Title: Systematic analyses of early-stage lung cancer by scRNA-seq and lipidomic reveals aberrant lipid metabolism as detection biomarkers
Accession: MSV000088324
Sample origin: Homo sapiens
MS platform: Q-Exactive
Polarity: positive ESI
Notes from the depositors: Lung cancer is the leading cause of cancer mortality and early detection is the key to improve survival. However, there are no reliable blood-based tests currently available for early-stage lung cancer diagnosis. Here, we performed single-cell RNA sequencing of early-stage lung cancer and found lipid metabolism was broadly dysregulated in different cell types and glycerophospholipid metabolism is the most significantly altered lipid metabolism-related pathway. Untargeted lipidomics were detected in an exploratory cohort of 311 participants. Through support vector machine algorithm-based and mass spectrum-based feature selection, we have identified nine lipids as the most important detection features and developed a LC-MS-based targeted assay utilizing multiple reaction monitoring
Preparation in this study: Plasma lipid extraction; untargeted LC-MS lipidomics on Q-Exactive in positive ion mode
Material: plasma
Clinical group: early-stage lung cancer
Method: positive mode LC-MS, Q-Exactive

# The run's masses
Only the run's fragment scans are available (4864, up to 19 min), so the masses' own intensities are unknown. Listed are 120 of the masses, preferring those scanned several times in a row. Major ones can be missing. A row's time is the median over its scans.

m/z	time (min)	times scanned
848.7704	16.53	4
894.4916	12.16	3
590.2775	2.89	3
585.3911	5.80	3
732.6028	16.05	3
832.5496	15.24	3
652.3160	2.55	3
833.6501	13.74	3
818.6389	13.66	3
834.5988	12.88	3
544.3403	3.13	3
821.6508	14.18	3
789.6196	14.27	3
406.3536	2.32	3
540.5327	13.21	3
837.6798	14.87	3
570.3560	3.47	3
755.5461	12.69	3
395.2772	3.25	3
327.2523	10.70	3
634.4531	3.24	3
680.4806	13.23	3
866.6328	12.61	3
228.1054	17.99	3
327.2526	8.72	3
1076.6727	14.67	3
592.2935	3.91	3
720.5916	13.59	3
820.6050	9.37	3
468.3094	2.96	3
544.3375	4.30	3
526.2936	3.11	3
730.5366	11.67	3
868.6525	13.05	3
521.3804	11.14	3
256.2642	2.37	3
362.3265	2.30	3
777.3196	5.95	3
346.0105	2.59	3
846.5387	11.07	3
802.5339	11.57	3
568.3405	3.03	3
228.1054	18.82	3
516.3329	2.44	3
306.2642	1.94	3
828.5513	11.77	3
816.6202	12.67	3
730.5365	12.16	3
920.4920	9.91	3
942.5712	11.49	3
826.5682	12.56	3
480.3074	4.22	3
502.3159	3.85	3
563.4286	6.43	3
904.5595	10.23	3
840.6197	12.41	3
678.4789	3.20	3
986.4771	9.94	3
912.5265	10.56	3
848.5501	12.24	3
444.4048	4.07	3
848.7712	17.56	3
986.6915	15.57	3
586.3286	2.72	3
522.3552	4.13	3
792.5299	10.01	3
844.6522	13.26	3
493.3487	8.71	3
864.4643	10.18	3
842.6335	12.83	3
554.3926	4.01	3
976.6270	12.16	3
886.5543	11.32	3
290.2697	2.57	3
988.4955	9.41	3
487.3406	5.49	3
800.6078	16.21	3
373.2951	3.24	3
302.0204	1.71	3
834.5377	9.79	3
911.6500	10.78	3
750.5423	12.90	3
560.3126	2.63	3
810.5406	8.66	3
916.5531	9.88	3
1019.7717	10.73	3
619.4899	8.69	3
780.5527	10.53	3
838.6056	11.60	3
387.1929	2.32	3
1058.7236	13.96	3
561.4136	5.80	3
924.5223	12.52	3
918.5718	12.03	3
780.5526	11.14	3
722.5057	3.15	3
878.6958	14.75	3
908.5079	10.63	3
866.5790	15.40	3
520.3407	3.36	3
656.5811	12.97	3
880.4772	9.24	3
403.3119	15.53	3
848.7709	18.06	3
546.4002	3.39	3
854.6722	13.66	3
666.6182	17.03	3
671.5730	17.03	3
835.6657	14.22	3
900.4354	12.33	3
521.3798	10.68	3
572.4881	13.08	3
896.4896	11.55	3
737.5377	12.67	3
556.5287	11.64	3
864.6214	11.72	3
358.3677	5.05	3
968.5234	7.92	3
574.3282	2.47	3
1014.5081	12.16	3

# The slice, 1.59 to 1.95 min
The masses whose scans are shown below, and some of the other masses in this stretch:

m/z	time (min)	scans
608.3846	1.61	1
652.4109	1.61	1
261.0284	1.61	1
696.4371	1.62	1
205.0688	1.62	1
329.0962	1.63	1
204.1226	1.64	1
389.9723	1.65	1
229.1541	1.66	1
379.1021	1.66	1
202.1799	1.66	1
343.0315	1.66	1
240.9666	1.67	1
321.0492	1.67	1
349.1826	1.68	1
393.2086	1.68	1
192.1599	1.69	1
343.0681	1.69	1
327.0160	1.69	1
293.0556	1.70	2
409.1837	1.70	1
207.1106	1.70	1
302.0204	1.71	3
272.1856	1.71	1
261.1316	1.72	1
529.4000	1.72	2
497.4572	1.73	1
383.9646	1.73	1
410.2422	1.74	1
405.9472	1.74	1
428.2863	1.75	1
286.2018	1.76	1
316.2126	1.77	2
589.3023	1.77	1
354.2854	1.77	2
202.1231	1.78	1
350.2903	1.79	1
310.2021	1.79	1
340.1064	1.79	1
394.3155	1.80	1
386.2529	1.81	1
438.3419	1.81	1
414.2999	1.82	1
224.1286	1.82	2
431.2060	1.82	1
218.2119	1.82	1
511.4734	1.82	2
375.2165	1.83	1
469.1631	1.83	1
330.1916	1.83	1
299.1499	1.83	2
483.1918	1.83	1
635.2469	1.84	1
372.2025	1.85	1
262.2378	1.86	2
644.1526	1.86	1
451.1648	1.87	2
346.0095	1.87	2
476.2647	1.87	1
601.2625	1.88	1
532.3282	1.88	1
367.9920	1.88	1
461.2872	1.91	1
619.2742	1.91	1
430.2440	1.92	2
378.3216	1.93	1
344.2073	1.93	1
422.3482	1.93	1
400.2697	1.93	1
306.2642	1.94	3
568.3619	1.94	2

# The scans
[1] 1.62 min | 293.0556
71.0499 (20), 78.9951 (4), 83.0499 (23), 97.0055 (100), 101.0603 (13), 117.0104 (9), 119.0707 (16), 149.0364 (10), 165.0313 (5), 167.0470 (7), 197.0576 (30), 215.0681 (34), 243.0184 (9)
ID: C7H19O8P2+; most likely C7H18O8P2 as [M+H]+. No structure assigned. This scan alone may not settle the call. Estimated probability 0.89.
Assigned peaks: 243.0184 C6H13O6P2+; 197.0576 C6H14O5P+ loss of CH5O3P; 167.0470 C5H12O4P+; 165.0313 C5H10O4P+; 149.0364 C5H10O3P+; 119.0707 C5H11O3+; 101.0603 C5H9O2+; 97.0055 CH6O3P+; 83.0499 C5H7O+; 71.0499 C4H7O+
Possible structures for C7H18O8P2 [M+H]+ (probability): CP(=O)(O)OCC(CO)(CO)COP(C)(=O)O (0.37); something else (0.63)

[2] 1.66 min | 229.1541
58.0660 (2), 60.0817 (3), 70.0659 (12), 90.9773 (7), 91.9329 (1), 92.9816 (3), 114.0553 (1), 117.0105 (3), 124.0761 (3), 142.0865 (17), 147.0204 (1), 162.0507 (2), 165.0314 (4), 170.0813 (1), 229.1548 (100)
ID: [M]+ of C11H21N2O3; best candidate, uncertain: Tmap, CC(C(=O)N1CCCC1C(=O)[O-])[N+](C)(C)C. Estimated probability 0.67.
Assigned peaks: 229.1548 C11H21N2O3+ precursor; 170.0813 C8H12NO3+ loss of C3H9N; 142.0865 C7H12NO2+ loss of C4H9NO; 124.0761 C7H10NO+; 114.0553 C5H8NO2+; 70.0659 C4H8N+; 60.0817 C3H10N+; 58.0660 C3H8N+
Possible structures for C11H20N2O3 [M]+ (probability): Tmap, CC(C(=O)N1CCCC1C(=O)[O-])[N+](C)(C)C (0.67); something else (0.33)

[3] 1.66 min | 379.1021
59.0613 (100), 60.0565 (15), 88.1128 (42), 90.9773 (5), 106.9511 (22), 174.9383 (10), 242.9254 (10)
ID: Small ions: 88.1128 C5H14N+, 59.0613 C2H7N2+.

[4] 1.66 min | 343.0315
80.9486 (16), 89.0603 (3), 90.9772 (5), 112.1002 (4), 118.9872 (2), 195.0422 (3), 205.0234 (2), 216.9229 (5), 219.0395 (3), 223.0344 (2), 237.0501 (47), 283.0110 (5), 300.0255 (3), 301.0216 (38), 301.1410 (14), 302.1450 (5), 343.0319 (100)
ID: Neutral losses: C2H2O to 301.0216. Small ions: 89.0603 C4H9O2+.

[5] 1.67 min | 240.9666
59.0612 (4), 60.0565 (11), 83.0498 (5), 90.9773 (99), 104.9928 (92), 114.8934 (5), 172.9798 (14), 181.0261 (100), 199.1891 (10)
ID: Reads as salt cluster ion (C4H5O6Na4+). Estimated probability 0.92.

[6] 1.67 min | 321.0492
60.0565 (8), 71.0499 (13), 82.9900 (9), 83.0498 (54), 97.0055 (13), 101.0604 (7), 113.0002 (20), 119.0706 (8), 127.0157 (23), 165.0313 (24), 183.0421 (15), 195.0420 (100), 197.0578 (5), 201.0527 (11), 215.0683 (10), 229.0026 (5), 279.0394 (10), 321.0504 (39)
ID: Tentative formulas, best first: C8H19O9P2+ 0.20; C10H14N2O8P+ 0.08. Small ions: 119.0706 C5H11O3+.

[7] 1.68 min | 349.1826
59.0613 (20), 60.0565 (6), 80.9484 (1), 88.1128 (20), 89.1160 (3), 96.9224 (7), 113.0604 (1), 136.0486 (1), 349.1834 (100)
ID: Tentative composition C14H30NaO8+. Another ion of the same compound would help confirm this.

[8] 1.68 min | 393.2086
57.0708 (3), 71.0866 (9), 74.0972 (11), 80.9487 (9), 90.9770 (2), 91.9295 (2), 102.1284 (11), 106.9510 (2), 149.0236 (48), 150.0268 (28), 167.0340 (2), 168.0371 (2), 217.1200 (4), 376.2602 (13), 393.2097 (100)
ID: Tentative composition C16H34NaO9+. Another ion of the same compound would help confirm this.

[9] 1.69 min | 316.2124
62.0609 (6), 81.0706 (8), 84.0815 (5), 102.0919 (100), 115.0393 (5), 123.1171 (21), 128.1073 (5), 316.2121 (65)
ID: C16H30NO5+; most likely C16H29NO5 as [M+H]+. No structure assigned. Estimated probability 0.91.
Assigned peaks: 316.2121 C16H30NO5+ precursor; 128.1073 C7H14NO+; 123.1171 C9H15+; 115.0393 C5H7O3+; 102.0919 C5H12NO+; 84.0815 C5H10N+; 81.0706 C6H9+; 62.0609 C2H8NO+
Possible structures for C16H29NO5 [M+H]+ (probability): COC(=O)CCC(=O)OCCN1C(C)(C)CC(O)CC1(C)C (0.11); CC1(C)CC(OC(=O)CCCC(=O)O)CC(C)(C)N1CCO (in silico) (0.03); COC(=O)CCC(=O)OC1CC(C)(C)N(CCO)C(C)(C)C1 (in silico) (0.03); something else (0.83)

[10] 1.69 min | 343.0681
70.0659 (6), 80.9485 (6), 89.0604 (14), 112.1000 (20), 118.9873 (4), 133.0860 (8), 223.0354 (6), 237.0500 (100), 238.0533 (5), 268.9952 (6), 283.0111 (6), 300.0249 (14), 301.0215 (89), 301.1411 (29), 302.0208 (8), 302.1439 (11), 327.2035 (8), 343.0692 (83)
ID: Neutral losses: C3H6 to 301.0215. Small ions: 89.0604 C4H9O2+, 70.0659 C4H8N+.

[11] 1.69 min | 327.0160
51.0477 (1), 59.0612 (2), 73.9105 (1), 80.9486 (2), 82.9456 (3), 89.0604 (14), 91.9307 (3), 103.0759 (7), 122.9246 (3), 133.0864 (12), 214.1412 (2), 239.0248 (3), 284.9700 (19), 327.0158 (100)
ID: Neutral losses: C3H6 to 284.9700. Small ions: 89.0604 C4H9O2+, 59.0612 C2H7N2+.

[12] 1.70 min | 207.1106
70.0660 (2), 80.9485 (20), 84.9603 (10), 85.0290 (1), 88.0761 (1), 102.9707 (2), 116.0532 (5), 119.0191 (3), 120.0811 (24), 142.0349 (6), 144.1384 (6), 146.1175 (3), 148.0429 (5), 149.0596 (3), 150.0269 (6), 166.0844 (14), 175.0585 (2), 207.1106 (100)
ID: Small ions: 88.0761 C4H10NO+, 85.0290 C4H5O2+, 70.0660 C4H8N+.

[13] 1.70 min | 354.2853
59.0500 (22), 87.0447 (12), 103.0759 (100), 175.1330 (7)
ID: C17H40NO6+; most likely C17H36O6 as [M+NH4]+. No structure assigned. Estimated probability 0.95.
Assigned peaks: 175.1330 C9H19O3+; 103.0759 C5H11O2+; 87.0447 C4H7O2+; 59.0500 C3H7O+
Possible structures for C17H36O6 [M+NH4]+ (probability): CCCCOCCOCCOCOCCOCCOCCCC (0.42); something else (0.58)

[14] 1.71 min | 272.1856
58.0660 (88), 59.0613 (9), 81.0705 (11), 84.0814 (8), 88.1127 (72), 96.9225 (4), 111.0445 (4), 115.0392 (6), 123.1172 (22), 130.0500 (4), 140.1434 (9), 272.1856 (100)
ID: C14H26NO4+; most likely C14H25NO4 as [M+H]+. No structure assigned. Estimated probability 0.84.
Assigned peaks: 272.1856 C14H26NO4+ precursor; 140.1434 C9H18N+; 130.0500 C5H8NO3+; 123.1172 C9H15+; 115.0392 C5H7O3+; 111.0445 C6H7O2+; 88.1127 C5H14N+; 84.0814 C5H10N+; 81.0705 C6H9+; 58.0660 C3H8N+
Possible structures for C14H25NO4 [M+H]+ (probability): CC1(C)CC(OC(=O)CCCC(=O)O)CC(C)(C)N1 (0.28); COC(=O)CCC(=O)OC1CC(C)(C)NC(C)(C)C1 (0.20); something else (0.52)

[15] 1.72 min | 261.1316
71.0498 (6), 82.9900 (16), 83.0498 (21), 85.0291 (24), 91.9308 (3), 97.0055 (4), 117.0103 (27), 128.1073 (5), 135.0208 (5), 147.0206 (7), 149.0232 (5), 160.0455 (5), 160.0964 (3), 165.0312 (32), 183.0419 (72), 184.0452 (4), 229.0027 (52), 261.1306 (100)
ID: Tentative composition C10H22NaO6+. Another ion of the same compound would help confirm this.

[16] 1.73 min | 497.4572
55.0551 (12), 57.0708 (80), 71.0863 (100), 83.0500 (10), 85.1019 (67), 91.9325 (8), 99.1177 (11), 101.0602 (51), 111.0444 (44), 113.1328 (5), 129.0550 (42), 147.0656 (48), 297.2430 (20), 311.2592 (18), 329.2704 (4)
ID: The ion is C31H61O4+. Estimated probability 0.99. Likely class: Fatty Acyls.
Assigned peaks: 329.2704 C19H37O4+; 311.2592 C19H35O3+; 297.2430 C18H33O3+; 147.0656 C6H11O4+; 129.0550 C6H9O3+; 113.1328 C8H17+; 111.0444 C6H7O2+; 101.0602 C5H9O2+; 99.1177 C7H15+; 85.1019 C6H13+; 83.0500 C5H7O+; 71.0863 C5H11+; 57.0708 C4H9+; 55.0551 C4H7+

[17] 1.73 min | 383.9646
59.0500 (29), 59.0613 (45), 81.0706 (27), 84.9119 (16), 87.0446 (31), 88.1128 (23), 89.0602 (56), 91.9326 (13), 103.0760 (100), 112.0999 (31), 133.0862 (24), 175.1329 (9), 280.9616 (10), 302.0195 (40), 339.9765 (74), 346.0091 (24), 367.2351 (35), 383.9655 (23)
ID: Neutral losses: CO2 to 339.9765. Small ions: 89.0602 C4H9O2+, 88.1128 C5H14N+, 87.0446 C4H7O2+, 81.0706 C6H9+, 59.0613 C2H7N2+, 59.0500 C3H7O+.

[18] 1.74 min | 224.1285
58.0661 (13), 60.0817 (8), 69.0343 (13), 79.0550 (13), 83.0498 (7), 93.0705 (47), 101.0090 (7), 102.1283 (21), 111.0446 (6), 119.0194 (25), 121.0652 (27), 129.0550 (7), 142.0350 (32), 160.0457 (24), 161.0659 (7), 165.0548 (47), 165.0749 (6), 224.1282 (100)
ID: Tentative composition C12H18NO3+. Estimated probability 0.55.
Assigned peaks: 224.1282 C12H18NO3+ precursor; 165.0548 C9H9O3+ loss of C3H9N; 129.0550 C6H9O3+ loss of C6H9N; 121.0652 C8H9O+; 111.0446 C6H7O2+; 93.0705 C7H9+; 83.0498 C5H7O+; 79.0550 C6H7+; 69.0343 C4H5O+; 60.0817 C3H10N+; 58.0661 C3H8N+

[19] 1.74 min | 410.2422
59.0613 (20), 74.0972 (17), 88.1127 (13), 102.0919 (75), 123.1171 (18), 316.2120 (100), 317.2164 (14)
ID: Small ions: 123.1171 C9H15+, 88.1127 C5H14N+, 74.0972 C4H12N+, 59.0613 C2H7N2+.

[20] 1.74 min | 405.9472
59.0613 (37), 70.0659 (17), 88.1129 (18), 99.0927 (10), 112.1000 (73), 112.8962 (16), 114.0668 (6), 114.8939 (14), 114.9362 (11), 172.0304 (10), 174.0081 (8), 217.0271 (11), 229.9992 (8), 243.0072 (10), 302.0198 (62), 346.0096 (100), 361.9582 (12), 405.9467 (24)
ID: Neutral losses: CO2 to 361.9582. Small ions: 99.0927 C5H11N2+, 88.1129 C5H14N+, 70.0659 C4H8N+, 59.0613 C2H7N2+.

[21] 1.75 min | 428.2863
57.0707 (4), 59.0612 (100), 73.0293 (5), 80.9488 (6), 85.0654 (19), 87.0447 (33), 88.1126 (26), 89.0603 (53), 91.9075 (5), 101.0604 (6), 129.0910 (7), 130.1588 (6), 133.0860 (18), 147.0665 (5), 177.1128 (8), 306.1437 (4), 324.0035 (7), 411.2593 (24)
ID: Tentative composition C19H42NO9+. Estimated probability 0.86.
Assigned peaks: 411.2593 C19H39O9+ loss of NH3; 177.1128 C8H17O4+; 147.0665 C6H11O4+; 133.0860 C6H13O3+; 129.0910 C7H13O2+; 101.0604 C5H9O2+; 89.0603 C4H9O2+; 87.0447 C4H7O2+; 85.0654 C5H9O+; 73.0293 C3H5O2+; 57.0707 C4H9+

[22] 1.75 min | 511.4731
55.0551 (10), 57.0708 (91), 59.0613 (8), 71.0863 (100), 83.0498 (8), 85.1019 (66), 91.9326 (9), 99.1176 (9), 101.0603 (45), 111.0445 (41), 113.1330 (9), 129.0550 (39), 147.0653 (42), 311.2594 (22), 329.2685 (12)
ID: The ion is C32H63O4+. Estimated probability 0.99.
Assigned peaks: 329.2685 C19H37O4+; 311.2594 C19H35O3+; 147.0653 C6H11O4+; 129.0550 C6H9O3+; 113.1330 C8H17+; 111.0445 C6H7O2+; 101.0603 C5H9O2+; 99.1176 C7H15+; 85.1019 C6H13+; 83.0498 C5H7O+; 71.0863 C5H11+; 57.0708 C4H9+; 55.0551 C4H7+

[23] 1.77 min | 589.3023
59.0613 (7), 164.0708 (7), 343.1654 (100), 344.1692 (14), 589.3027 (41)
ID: [M+H]+ of C33H40N4O6; best candidate, uncertain: C=CC1=C(C)C(CC2=NC(=Cc3[nH]c(CC4NC(=O)C(C)=C4CC)c(C)c3CCC(=O)O)C(CCC(=O)O)=C2C)NC1=O. Estimated probability 0.61.
Assigned peaks: 589.3027 C33H41N4O6+ precursor; 164.0708 C9H10NO2+; 59.0613 C2H7N2+
Possible structures for C33H40N4O6 [M+H]+ (probability): C=CC1=C(C)C(CC2=NC(=Cc3[nH]c(CC4NC(=O)C(C)=C4CC)c(C)c3CCC(=O)O)C(CCC(=O)O)=C2C)NC1=O (0.61); something else (0.39)

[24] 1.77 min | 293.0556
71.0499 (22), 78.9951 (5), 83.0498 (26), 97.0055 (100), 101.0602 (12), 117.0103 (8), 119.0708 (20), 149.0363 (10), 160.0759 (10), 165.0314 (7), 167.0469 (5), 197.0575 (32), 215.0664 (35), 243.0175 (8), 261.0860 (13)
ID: C7H19O8P2+; most likely C7H18O8P2 as [M+H]+. No structure assigned. Estimated probability 0.96.
Assigned peaks: 197.0575 C6H14O5P+ loss of CH5O3P; 167.0469 C5H12O4P+; 165.0314 C5H10O4P+; 149.0363 C5H10O3P+; 119.0708 C5H11O3+; 101.0602 C5H9O2+; 97.0055 CH6O3P+; 83.0498 C5H7O+; 71.0499 C4H7O+
Possible structures for C7H18O8P2 [M+H]+ (probability): CP(=O)(O)OCC(CO)(CO)COP(C)(=O)O (0.46); something else (0.54)

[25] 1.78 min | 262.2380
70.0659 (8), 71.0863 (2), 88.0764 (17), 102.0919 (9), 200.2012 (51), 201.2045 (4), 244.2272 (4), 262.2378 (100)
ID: [M+H]+ of C14H31NO3, probably 2-[2-(2-hydroxyethoxy)ethyl-octylamino]ethanol, CCCCCCCCN(CCO)CCOCCO. Estimated probability 0.70. Likely class: Organonitrogen compounds.
Assigned peaks: 262.2378 C14H32NO3+ precursor; 244.2272 C14H30NO2+ loss of H2O; 200.2012 C12H26NO+ loss of C2H6O2; 102.0919 C5H12NO+; 88.0764 C4H10NO+; 71.0863 C5H11+; 70.0659 C4H8N+
Possible structures for C14H31NO3 [M+H]+ (probability): 2-[2-(2-hydroxyethoxy)ethyl-octylamino]ethanol, CCCCCCCCN(CCO)CCOCCO (0.70); something else (0.30)

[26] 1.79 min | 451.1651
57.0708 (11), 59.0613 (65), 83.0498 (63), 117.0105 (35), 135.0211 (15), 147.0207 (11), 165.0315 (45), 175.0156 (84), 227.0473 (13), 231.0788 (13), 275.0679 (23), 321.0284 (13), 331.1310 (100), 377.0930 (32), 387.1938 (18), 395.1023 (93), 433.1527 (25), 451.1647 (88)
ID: Tentative composition C19H33O8P2+. Estimated probability 0.61.
Assigned peaks: 451.1647 C19H33O8P2+ precursor; 433.1527 C19H31O7P2+ loss of H2O; 395.1023 C15H25O8P2+ loss of C4H8; 377.0930 C15H23O7P2+ loss of C4H10O; 321.0284 C11H15O7P2+; 231.0788 C10H16O4P+; 227.0473 C10H12O4P+; 175.0156 C6H8O4P+; 165.0315 C5H10O4P+; 147.0207 C5H8O3P+; 135.0211 C4H8O3P+; 83.0498 C5H7O+; 57.0708 C4H9+

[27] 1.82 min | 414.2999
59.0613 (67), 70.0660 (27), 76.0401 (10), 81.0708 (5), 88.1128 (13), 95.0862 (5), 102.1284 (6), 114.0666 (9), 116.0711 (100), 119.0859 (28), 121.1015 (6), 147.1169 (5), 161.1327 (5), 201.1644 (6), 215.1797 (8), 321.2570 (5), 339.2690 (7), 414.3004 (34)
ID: Likely Glycoursodeoxycholic acid, CC(CCC(=O)NCC(=O)O)C1CCC2C3C(O)CC4CC(O)CCC4(C)C3CCC12C or a close isomer (C26H43NO5, [M+H-2H2O]+). Estimated probability 0.76.
Assigned peaks: 414.3004 C26H40NO3+ precursor; 339.2690 C24H35O+ loss of C2H5NO2; 321.2570 C24H33+ loss of C2H7NO3; 215.1797 C16H23+; 201.1644 C15H21+; 161.1327 C12H17+; 147.1169 C11H15+; 121.1015 C9H13+; 119.0859 C9H11+; 116.0711 C5H10NO2+; 102.1284 C6H16N+; 95.0862 C7H11+; 88.1128 C5H14N+; 81.0708 C6H9+; 76.0401 C2H6NO2+; 70.0660 C4H8N+
Possible structures (probability): Glycoursodeoxycholic acid, CC(CCC(=O)NCC(=O)O)C1CCC2C3C(O)CC4CC(O)CCC4(C)C3CCC12C as [M+H-2H2O]+ (0.28); CC(CCC(=O)NCC(=O)O)C1CCC2C3CC=C4CC(O)CCC4(C)C3CCC12C as [M+H-H2O]+ (0.07); Glycohyodeoxycholic acid, CC(CCC(=O)NCC(=O)O)C1CCC2C3CC(O)C4CC(O)CCC4(C)C3CCC12C as [M+H-2H2O]+ (0.06); glycodeoxycholic acid, CC(CCC(=O)NCC(=O)O)C1CCC2C3CCC4CC(O)CCC4(C)C3CC(O)C12C as [M+H-2H2O]+ (0.04); something else (0.55)

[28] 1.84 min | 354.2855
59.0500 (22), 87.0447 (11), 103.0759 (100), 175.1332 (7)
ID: C17H40NO6+; most likely C17H36O6 as [M+NH4]+. No structure assigned. Estimated probability 0.95.
Assigned peaks: 175.1332 C9H19O3+; 103.0759 C5H11O2+; 87.0447 C4H7O2+; 59.0500 C3H7O+
Possible structures for C17H36O6 [M+NH4]+ (probability): CCCCOCCOCCOCOCCOCCOCCCC (0.42); something else (0.58)

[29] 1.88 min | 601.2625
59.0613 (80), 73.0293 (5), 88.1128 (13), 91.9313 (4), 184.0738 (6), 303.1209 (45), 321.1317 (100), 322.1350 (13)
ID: C30H42NaO11+; most likely C30H42O11 as [M+Na]+. No structure assigned. Estimated probability 0.77.
Assigned peaks: 321.1317 C15H22NaO6+; 303.1209 C15H20NaO5+; 73.0293 C3H5O2+
Possible structures for C30H42O11 [M+Na]+ (probability): Divirensol C, CC(C)C1CCC(O)(COC(=O)C(=CC2C(C(C)C)CCC3(O)COC(=O)C23)CO)C2C(=O)OCC(C(=O)O)=CC12 (0.08); Divirensol A, CC(C)C1CCC2=C(C(=O)OC2)C1C=C(CO)C(=O)OCC1(O)CCC(C(C)C)C(C=C(CO)C(=O)O)C1C(=O)O (0.03); something else (0.89)

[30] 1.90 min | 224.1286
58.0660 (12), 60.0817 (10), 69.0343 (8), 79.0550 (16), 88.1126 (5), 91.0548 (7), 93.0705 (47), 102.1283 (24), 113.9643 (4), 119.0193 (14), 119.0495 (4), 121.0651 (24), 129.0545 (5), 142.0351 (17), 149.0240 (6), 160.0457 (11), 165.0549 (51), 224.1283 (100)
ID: The ion is C12H18NO3+. Estimated probability 1.00.
Assigned peaks: 224.1283 C12H18NO3+ precursor; 165.0549 C9H9O3+ loss of C3H9N; 129.0545 C6H9O3+ loss of C6H9N; 121.0651 C8H9O+; 119.0495 C8H7O+; 93.0705 C7H9+; 91.0548 C7H7+; 88.1126 C5H14N+; 79.0550 C6H7+; 69.0343 C4H5O+; 60.0817 C3H10N+; 58.0660 C3H8N+

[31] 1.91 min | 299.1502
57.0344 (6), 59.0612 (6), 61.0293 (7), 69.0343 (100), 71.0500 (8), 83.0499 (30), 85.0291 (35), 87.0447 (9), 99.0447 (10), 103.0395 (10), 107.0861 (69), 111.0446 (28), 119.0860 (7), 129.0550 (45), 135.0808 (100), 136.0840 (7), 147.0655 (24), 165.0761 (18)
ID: C15H23O6+; most likely C15H22O6 as [M+H]+. No structure assigned. Estimated probability 0.98.
Assigned peaks: 165.0761 C6H13O5+; 147.0655 C6H11O4+; 135.0808 C9H11O+; 129.0550 C6H9O3+; 119.0860 C9H11+; 111.0446 C6H7O2+; 107.0861 C8H11+; 103.0395 C4H7O3+; 99.0447 C5H7O2+; 87.0447 C4H7O2+; 85.0291 C4H5O2+; 83.0499 C5H7O+; 71.0500 C4H7O+; 69.0343 C4H5O+; 61.0293 C2H5O2+; 57.0344 C3H5O+
Possible structures for C15H22O6 [M+H]+ (probability): Cc1ccc(C2OCC(O)C(C(O)C(O)CO)O2)cc1C (0.14); Cc1ccc(C2OC(CO)C(O)C(C(O)CO)O2)cc1C (0.11); Cc1ccc(C2OCC(O)C(C(O)C(O)CO)O2)c(C)c1 (0.05); something else (0.70)

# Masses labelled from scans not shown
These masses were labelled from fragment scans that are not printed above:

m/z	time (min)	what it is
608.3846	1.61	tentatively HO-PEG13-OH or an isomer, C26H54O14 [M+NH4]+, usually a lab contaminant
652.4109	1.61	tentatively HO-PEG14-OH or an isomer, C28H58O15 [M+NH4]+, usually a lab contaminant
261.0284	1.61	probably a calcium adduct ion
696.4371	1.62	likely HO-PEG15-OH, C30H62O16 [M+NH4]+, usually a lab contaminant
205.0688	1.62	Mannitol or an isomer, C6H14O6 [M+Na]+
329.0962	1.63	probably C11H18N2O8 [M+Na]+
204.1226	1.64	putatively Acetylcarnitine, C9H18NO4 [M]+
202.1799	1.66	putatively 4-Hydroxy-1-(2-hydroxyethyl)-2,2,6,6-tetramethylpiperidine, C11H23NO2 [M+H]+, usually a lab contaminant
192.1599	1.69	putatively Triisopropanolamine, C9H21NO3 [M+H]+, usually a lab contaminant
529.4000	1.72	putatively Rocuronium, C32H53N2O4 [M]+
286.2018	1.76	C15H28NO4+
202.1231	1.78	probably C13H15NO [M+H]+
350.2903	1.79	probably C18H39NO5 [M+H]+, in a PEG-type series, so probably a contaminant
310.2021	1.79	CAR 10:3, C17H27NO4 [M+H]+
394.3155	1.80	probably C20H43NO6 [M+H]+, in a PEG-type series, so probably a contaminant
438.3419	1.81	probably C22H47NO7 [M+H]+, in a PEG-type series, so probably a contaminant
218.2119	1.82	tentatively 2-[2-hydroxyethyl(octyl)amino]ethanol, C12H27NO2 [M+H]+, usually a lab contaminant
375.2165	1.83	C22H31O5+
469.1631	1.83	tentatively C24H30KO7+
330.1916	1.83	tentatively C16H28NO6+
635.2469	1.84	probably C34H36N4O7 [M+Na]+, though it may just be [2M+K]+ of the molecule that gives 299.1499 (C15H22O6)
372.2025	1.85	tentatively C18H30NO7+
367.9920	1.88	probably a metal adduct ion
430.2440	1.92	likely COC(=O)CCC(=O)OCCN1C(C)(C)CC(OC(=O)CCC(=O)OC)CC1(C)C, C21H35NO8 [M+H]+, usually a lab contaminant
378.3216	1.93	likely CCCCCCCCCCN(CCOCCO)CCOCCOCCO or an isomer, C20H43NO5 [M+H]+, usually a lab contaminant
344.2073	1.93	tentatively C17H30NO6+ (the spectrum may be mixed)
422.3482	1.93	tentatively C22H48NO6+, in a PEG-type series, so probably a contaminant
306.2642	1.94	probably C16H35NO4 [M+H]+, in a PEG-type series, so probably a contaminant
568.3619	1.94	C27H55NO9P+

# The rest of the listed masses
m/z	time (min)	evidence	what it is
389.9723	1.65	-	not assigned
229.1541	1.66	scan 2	tentatively Tmap, C11H21N2O3 [M]+
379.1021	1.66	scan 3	not assigned
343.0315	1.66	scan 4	not assigned
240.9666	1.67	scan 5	probably a salt cluster ion
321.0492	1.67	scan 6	not assigned
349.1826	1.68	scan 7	tentatively C14H30NaO8+
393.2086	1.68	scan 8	tentatively C16H34NaO9+
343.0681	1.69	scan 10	not assigned
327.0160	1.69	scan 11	not assigned
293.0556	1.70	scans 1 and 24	probably C7H18O8P2 [M+H]+
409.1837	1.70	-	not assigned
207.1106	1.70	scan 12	not assigned
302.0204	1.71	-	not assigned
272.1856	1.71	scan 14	probably C14H25NO4 [M+H]+
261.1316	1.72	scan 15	tentatively C10H22NaO6+
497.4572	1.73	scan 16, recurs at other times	C31H61O4+ (perhaps background, or a peak's tail)
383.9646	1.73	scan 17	not assigned
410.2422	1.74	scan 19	not assigned
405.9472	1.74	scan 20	not assigned
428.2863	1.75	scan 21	tentatively C19H42NO9+
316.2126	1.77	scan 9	probably C16H29NO5 [M+H]+
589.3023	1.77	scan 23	tentatively C=CC1=C(C)C(CC2=NC(=Cc3[nH]c(CC4NC(=O)C(C)=C4CC)c(C)c3CCC(=O)O)C(CCC(=O)O)=C2C)NC1=O, C33H40N4O6 [M+H]+
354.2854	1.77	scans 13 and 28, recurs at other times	probably C17H36O6 [M+NH4]+ (perhaps background, or a peak's tail)
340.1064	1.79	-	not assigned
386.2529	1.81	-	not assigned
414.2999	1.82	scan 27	likely Glycoursodeoxycholic acid or an isomer, C26H43NO5 [M+H-2H2O]+
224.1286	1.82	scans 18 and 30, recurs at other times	tentatively C12H18NO3+ (perhaps background, or a peak's tail)
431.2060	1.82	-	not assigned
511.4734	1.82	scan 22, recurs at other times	C32H63O4+ (perhaps background, or a peak's tail)
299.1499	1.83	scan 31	probably C15H22O6 [M+H]+
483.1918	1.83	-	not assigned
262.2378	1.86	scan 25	likely 2-[2-(2-hydroxyethoxy)ethyl-octylamino]ethanol, C14H31NO3 [M+H]+, usually a lab contaminant
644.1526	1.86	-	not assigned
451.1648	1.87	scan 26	tentatively C19H33O8P2+
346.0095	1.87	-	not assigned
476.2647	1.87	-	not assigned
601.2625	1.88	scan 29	probably C30H42O11 [M+Na]+
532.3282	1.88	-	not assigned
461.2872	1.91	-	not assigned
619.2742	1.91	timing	probably [2M+Na]+ of the molecule that gives 299.1499 (C15H22O6)
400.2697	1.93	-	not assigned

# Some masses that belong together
- At 1.83 min, 2 masses probably come from one molecule, C15H22O6: 299.1499 [M+H]+ and 619.2742 [2M+Na]+.